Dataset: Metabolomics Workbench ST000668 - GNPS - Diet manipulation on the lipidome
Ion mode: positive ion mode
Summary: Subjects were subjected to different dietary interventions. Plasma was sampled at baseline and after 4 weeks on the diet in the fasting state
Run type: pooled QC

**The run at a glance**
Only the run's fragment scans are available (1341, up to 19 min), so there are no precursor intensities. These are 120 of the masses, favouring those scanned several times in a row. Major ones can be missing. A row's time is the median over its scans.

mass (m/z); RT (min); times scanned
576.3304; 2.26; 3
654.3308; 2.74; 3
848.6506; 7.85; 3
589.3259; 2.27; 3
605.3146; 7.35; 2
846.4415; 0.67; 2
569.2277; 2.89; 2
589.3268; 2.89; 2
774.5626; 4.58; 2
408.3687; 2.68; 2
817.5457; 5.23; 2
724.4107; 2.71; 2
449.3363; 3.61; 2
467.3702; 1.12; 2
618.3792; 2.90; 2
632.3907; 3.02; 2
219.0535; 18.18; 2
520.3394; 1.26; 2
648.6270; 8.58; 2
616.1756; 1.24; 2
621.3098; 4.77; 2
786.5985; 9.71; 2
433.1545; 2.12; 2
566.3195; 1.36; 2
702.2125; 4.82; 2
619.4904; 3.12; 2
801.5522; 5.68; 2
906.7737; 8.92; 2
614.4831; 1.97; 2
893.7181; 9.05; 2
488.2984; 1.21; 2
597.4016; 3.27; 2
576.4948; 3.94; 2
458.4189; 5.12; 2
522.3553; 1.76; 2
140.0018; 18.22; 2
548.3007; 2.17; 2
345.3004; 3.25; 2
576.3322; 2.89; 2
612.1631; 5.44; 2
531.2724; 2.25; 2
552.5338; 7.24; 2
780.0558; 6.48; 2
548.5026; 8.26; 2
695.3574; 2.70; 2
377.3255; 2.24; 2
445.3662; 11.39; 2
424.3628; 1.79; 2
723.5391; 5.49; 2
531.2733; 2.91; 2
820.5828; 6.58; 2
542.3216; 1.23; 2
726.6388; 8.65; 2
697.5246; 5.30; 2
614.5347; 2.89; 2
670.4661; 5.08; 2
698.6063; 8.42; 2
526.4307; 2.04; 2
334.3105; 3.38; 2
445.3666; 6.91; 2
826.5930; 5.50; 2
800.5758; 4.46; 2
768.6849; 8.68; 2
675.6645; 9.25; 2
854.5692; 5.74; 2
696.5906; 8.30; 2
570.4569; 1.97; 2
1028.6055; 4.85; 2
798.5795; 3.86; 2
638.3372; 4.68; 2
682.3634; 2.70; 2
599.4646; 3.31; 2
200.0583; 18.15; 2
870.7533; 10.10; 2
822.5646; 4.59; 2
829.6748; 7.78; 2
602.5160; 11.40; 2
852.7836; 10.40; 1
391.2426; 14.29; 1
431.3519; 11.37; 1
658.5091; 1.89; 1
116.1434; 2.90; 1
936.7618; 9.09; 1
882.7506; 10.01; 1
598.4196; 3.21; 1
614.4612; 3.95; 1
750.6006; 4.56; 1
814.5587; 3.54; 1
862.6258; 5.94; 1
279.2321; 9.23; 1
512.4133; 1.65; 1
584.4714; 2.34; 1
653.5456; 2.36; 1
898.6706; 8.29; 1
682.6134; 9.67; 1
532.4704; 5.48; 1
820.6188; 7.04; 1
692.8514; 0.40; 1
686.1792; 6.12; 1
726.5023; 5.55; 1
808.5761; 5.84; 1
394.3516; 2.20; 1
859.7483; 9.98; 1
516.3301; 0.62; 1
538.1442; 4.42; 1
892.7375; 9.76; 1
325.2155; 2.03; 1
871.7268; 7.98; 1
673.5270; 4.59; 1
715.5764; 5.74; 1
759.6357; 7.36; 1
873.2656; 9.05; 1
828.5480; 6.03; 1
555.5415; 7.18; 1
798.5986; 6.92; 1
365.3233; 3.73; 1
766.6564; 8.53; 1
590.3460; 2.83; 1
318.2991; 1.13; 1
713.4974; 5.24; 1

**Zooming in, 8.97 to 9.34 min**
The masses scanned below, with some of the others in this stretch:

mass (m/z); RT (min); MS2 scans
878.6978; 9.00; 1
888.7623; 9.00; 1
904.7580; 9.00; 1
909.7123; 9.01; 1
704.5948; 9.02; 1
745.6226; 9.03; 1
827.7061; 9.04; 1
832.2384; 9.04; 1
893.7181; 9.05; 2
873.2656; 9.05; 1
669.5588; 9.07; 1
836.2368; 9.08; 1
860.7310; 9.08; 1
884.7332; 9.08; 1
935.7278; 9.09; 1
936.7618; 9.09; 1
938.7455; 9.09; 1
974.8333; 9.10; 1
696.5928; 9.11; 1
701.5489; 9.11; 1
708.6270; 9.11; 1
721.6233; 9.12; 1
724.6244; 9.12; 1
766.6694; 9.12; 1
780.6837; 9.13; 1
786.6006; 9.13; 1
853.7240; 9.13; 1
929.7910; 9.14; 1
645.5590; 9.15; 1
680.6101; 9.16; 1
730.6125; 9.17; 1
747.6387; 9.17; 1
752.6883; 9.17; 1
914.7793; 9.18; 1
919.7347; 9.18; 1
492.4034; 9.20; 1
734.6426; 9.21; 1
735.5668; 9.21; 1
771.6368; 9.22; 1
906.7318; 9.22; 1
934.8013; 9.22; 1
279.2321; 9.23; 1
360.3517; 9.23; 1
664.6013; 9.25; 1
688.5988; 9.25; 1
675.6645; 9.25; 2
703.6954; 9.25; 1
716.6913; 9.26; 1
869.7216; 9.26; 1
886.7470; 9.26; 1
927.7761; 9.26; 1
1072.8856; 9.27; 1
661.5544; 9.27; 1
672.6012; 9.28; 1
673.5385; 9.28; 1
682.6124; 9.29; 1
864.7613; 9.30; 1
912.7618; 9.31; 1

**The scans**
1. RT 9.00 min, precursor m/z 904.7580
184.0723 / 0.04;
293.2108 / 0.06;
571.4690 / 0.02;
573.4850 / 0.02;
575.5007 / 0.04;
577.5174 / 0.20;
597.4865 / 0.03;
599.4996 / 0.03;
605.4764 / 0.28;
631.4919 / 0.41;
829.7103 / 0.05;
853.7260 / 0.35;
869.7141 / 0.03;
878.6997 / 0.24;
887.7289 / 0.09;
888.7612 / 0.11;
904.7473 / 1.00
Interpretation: Ion formula probably C55H102NO8+.
Annotated peaks:
887.7289: C55H99O8+ (NH3 lost)
829.7103: C52H95NO6+•
631.4919: C39H67O6+
605.4764: C37H65O6+
599.4996: C39H67O4+
577.5174: C37H69O4+
575.5007: C37H67O4+
573.4850: C37H65O4+
571.4690: C37H63O4+
293.2108: C18H29O3+

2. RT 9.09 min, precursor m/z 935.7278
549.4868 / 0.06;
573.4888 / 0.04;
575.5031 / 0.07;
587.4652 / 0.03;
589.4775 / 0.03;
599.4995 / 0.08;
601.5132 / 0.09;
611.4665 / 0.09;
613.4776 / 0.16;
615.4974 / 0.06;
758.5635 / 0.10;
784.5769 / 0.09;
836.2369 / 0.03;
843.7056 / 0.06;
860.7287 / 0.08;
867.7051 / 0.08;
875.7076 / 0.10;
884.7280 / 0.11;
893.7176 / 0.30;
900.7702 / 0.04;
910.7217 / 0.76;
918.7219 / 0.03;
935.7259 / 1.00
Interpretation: Ion formula probably C57H100NaO8+.
Annotated peaks:
935.7259: C57H100NaO8+ (precursor)
893.7176: C55H98NaO7+ (C2H2O lost)
875.7076: C55H96NaO6+ (C2H4O2 lost)
860.7287: C57H96O5+•
784.5769: C46H81NaO8+•
601.5132: C37H70NaO4+
589.4775: C35H66NaO5+

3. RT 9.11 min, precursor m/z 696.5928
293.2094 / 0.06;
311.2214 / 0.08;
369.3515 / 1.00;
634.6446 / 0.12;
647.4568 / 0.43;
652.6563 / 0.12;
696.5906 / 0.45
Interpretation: Likely formula C45H74O4 ([M+NH4]+, ion C45H78NO4+). Estimated probability 0.89. Likely class: Steroids and steroid derivatives.
Annotated peaks:
696.5906: C45H78NO4+ (precursor)
369.3515: C27H45+
311.2214: C18H31O4+
293.2094: C18H29O3+

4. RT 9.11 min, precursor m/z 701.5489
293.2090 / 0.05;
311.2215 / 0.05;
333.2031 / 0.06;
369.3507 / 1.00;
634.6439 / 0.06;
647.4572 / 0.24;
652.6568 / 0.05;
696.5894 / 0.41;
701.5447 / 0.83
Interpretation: Elutes with scan 3, and together they fit one molecule, C45H74O4, as [M+NH4]+ there and [M+Na]+ here. So this ion is probably C45H74NaO4+.
Annotated peaks:
701.5447: C45H74NaO4+ (precursor)
333.2031: C18H30NaO4+
311.2215: C18H31O4+

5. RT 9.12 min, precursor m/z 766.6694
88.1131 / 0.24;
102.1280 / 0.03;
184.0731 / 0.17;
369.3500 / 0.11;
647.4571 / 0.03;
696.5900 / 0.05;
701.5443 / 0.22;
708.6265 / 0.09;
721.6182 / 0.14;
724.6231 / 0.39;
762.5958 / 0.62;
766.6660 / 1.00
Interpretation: Losses from the precursor: C3H6 to 724.6231. By mass alone: 88.1131 C5H14N+. No confident formula. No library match.

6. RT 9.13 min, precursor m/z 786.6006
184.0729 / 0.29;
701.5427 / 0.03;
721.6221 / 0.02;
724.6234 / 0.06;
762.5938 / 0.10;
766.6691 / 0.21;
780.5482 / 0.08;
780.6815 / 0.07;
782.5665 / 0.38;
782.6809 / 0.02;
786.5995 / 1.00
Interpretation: [M+H]+ of PC 36:2, C44H84NO8P (rule-based lipid annotation). Only the total of carbons and double bonds is known.
Annotated peaks:
786.5995: C44H85NO8P+ (precursor)
701.5427: C40H78O7P+ (C4H7NO lost)
184.0729: C5H15NO4P+

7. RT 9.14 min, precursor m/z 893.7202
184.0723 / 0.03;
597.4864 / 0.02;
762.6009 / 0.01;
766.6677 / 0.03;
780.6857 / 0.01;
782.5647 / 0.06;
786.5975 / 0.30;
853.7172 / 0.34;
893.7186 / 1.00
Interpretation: Ion formula C55H98NaO7+; adduct and structure open. Another ion of the same compound would help confirm this.

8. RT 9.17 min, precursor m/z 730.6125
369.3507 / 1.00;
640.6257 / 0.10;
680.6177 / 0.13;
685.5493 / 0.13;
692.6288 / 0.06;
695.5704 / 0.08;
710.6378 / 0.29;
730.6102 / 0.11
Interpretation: A weak lead: CE 22:6;O, C49H76O3, [M+NH4]+. Estimated probability 0.66.
Annotated peaks:
730.6102: C49H80NO3+ (precursor)
695.5704: C49H75O2+ (H2O + NH3 lost)
369.3507: C27H45+

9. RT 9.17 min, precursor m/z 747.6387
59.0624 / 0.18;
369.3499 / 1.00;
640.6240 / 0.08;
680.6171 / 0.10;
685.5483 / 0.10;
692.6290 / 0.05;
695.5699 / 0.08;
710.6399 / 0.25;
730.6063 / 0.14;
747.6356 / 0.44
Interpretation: Ion formula C49H83N2O3+; adduct and structure open. Another ion of the same compound would help confirm this. Estimated probability 0.92.
Annotated peaks:
747.6356: C49H83N2O3+ (precursor)
692.6290: C47H82NO2+ (C2HNO lost)

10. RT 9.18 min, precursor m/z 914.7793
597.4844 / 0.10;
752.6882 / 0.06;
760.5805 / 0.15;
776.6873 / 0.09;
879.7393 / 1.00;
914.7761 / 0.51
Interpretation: Likely formula C57H100O7 ([M+NH4]+, ion C57H104NO7+). Estimated probability 0.95.
Annotated peaks:
914.7761: C57H104NO7+ (precursor)
879.7393: C57H99O6+ (H2O + NH3 lost)
752.6882: C50H90NO3+
597.4844: C39H65O4+

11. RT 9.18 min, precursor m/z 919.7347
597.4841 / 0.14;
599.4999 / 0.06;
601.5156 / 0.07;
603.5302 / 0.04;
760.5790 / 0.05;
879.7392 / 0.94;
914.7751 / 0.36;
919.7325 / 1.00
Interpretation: Comes out with scan 10, and together they fit one molecule, C57H100O7, as [M+NH4]+ there and [M+Na]+ here. So this ion is probably C57H100NaO7+.

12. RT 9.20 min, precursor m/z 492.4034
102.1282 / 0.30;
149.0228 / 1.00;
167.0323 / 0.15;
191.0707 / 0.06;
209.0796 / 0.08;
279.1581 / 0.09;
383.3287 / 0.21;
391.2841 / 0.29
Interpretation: Ion formula probably C30H54NO4+. A better scan would help confirm this. Estimated probability 0.85.
Annotated peaks:
391.2841: C24H39O4+
383.3287: C27H43O+
279.1581: C16H23O4+
209.0796: C11H13O4+
191.0707: C11H11O3+
149.0228: C8H5O3+
102.1282: C6H16N+

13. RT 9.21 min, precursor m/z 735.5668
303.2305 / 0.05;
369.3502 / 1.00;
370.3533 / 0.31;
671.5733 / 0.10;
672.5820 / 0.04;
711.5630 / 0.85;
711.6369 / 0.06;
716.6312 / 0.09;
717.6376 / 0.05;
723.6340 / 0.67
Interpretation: Elutes with scan 8, and the two masses fit one molecule, C49H76O3, as [M+NH4]+ there and [M+Na]+ here. A weak lead: CE 22:6;O, C49H76O3, [M+Na]+.

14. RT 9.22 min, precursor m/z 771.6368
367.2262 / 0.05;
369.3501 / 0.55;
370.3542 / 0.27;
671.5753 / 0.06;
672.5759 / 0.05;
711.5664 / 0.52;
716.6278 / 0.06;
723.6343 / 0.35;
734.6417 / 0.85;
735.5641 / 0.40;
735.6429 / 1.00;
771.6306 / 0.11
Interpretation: Ion formula probably C44H88N2O6P+. A better scan would help confirm this.

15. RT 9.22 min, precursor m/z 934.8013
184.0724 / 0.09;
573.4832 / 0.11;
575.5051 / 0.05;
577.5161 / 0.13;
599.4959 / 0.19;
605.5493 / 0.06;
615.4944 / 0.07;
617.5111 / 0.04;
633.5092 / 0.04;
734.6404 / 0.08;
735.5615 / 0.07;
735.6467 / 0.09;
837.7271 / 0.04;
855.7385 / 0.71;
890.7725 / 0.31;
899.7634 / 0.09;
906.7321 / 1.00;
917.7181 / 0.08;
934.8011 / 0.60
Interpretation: Ion formula probably C57H106NO8+. The selected precursor is its M+2 isotope peak.

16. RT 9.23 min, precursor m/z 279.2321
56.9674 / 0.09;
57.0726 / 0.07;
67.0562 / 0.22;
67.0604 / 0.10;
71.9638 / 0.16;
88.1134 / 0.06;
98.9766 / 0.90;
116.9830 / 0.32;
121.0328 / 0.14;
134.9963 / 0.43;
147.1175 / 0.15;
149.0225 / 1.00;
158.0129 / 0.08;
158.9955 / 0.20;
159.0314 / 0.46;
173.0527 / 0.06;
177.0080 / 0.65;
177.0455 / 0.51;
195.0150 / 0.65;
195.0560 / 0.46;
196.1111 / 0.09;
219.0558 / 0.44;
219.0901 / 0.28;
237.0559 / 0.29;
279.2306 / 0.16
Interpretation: Ion formula probably C18H31O2+. A better scan would help confirm this. Some main peaks are unassigned, so the spectrum may be mixed.

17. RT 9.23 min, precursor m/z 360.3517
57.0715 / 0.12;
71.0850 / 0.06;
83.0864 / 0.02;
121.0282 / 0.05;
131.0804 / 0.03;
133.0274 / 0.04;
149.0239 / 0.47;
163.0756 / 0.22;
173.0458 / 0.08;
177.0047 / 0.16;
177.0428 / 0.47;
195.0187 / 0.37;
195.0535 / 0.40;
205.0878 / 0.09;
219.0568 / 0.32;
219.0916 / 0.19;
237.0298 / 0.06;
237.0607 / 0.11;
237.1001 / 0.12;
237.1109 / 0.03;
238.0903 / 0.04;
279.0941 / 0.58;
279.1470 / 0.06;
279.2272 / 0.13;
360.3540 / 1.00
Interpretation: By mass alone: 131.0804 C5H11N2O2+, 71.0850 C5H11+. No confident formula. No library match.

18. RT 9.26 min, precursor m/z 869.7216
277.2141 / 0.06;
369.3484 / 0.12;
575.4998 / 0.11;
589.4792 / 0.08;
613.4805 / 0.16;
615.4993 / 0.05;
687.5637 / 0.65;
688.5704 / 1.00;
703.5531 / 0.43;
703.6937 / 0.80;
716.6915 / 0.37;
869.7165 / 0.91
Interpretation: Ion formula C55H97O7+; adduct and structure open. Another ion of the same compound would help confirm this.

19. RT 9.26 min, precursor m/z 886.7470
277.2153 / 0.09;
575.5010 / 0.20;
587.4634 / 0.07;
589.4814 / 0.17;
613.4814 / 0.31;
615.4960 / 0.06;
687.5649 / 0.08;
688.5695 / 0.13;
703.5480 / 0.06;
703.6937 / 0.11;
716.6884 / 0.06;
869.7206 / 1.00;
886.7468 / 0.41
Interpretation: Ion formula probably C55H100NO7+.
Annotated peaks:
886.7468: C55H100NO7+ (precursor)
869.7206: C55H97O7+ (NH3 lost)
716.6884: C47H90NO3+
703.6937: C47H91O3+
703.5480: C43H75O7+
615.4960: C39H67O5+
613.4814: C39H65O5+
589.4814: C37H65O5+
587.4634: C37H63O5+
575.5010: C37H67O4+
277.2153: C18H29O2+

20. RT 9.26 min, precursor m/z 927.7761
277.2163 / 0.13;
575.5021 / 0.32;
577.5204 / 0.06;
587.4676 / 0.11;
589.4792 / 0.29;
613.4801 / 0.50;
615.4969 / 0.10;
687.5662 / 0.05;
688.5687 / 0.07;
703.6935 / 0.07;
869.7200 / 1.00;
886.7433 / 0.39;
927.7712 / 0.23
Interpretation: Ion formula C57H103N2O7+; adduct and structure open. Another ion of the same compound would help confirm this. Estimated probability 0.94.
Annotated peaks:
927.7712: C57H103N2O7+ (precursor)
886.7433: C55H100NO7+ (C2H3N lost)
869.7200: C55H97O7+ (C2H6N2 lost)
703.6935: C47H91O3+
687.5662: C42H75N2O5+
587.4676: C37H63O5+
577.5204: C37H69O4+
277.2163: C18H29O2+

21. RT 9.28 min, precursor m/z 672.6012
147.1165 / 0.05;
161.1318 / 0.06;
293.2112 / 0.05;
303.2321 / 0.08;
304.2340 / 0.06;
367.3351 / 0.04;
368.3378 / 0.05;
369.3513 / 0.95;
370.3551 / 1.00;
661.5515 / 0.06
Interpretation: By mass alone: 161.1318 C12H17+, 147.1165 C11H15+. Candidate ion formulas, none certain: C42H78N3O3+, score 0.37. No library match.

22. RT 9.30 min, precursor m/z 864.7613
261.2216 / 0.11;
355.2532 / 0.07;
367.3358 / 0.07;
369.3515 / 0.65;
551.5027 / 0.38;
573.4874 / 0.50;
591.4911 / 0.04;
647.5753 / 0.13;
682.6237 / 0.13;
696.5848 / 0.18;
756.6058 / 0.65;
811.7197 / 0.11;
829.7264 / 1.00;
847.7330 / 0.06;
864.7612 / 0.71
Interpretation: Likely formula C53H98O7 ([M+NH4]+, ion C53H102NO7+). A better scan would help confirm this. Estimated probability 0.75.
Annotated peaks:
864.7612: C53H102NO7+ (precursor)
847.7330: C53H99O7+ (NH3 lost)
829.7264: C53H97O6+ (H2O + NH3 lost)
811.7197: C53H95O5+ (2 H2O + NH3 lost)
551.5027: C35H67O4+
369.3515: C27H45+
367.3358: C27H43+
261.2216: C18H29O+

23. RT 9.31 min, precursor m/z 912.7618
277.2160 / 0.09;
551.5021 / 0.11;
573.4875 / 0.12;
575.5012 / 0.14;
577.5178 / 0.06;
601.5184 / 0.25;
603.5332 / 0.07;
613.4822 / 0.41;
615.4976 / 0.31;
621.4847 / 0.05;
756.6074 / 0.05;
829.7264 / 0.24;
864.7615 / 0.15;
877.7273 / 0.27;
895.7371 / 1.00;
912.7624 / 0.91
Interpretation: Ion formula probably C57H102NO7+.
Annotated peaks:
912.7624: C57H102NO7+ (precursor)
895.7371: C57H99O7+ (NH3 lost)
877.7273: C57H97O6+ (H2O + NH3 lost)
829.7264: C53H97O6+ (C4H5NO lost)
756.6074: C47H82NO6+
615.4976: C39H67O5+
613.4822: C39H65O5+
603.5332: C39H71O4+
601.5184: C39H69O4+
577.5178: C37H69O4+
575.5012: C37H67O4+
573.4875: C37H65O4+
551.5021: C35H67O4+
277.2160: C18H29O2+

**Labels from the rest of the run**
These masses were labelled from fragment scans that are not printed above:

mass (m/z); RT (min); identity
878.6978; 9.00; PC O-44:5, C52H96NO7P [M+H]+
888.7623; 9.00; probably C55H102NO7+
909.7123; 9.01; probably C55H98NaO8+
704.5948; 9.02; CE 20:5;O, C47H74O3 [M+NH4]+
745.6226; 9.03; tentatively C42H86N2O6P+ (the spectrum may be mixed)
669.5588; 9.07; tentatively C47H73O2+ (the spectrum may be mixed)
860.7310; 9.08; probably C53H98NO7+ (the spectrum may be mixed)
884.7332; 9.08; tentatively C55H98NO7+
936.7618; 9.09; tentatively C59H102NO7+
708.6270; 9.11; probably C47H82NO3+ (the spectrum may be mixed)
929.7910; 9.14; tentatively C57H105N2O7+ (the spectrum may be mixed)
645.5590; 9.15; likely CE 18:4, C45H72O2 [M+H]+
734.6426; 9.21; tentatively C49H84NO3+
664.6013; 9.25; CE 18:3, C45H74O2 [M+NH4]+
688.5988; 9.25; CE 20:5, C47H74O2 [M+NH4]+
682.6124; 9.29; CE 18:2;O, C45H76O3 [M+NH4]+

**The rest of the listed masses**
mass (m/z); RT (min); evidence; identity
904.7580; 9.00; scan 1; tentatively C55H102NO8+
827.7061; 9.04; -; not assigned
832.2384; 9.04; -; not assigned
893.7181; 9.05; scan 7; probably C55H98NaO7+
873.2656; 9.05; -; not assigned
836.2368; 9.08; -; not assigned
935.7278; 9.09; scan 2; tentatively C57H100NaO8+
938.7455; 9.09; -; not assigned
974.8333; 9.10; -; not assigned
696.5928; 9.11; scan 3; probably C45H74O4 [M+NH4]+
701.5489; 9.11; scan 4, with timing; probably [M+Na]+ of the molecule that gives 696.5928 (C45H74O4)
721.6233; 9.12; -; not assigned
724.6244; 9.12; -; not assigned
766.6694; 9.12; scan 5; not assigned
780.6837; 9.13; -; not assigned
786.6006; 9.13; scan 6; PC 36:2, C44H84NO8P [M+H]+
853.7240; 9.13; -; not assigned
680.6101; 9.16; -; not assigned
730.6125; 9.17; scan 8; tentatively CE 22:6;O, C49H76O3 [M+NH4]+
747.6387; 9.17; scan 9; probably C49H83N2O3+
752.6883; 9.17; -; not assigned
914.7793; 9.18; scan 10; probably C57H100O7 [M+NH4]+
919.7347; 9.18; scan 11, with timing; probably [M+Na]+ of the molecule that gives 914.7793 (C57H100O7)
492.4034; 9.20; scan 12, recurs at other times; tentatively C30H54NO4+ (perhaps background, or a peak's tail)
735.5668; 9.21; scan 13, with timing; probably [M+Na]+ of the molecule that gives 730.6125 (tentatively CE 22:6;O)
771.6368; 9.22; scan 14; tentatively C44H88N2O6P+
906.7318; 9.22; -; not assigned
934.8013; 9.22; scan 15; perhaps an isotope peak of C57H106NO8+
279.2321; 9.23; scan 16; tentatively C18H31O2+ (the spectrum may be mixed)
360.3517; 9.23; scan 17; not assigned
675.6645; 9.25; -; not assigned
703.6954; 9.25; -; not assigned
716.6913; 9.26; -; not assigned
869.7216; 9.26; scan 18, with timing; probably C55H97O7+, though it may just be [M+Na]+ of the molecule that gives 864.7613 (C53H98O7)
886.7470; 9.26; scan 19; tentatively C55H100NO7+
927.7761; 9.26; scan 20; probably C57H103N2O7+
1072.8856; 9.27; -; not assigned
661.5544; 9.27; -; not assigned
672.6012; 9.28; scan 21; not assigned
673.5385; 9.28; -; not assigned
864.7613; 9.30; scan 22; probably C53H98O7 [M+NH4]+
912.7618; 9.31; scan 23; tentatively C57H102NO7+

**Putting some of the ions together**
- At 9.11 min, 2 masses probably come from one molecule, C45H74O4: 696.5928 [M+NH4]+ and 701.5489 [M+Na]+.
- At 9.17 min, 2 masses probably come from one molecule, tentatively CE 22:6;O (C49H76O3): 730.6125 [M+NH4]+ and 735.5668 [M+Na]+.
- At 9.18 min, 2 masses probably come from one molecule, C57H100O7: 914.7793 [M+NH4]+ and 919.7347 [M+Na]+.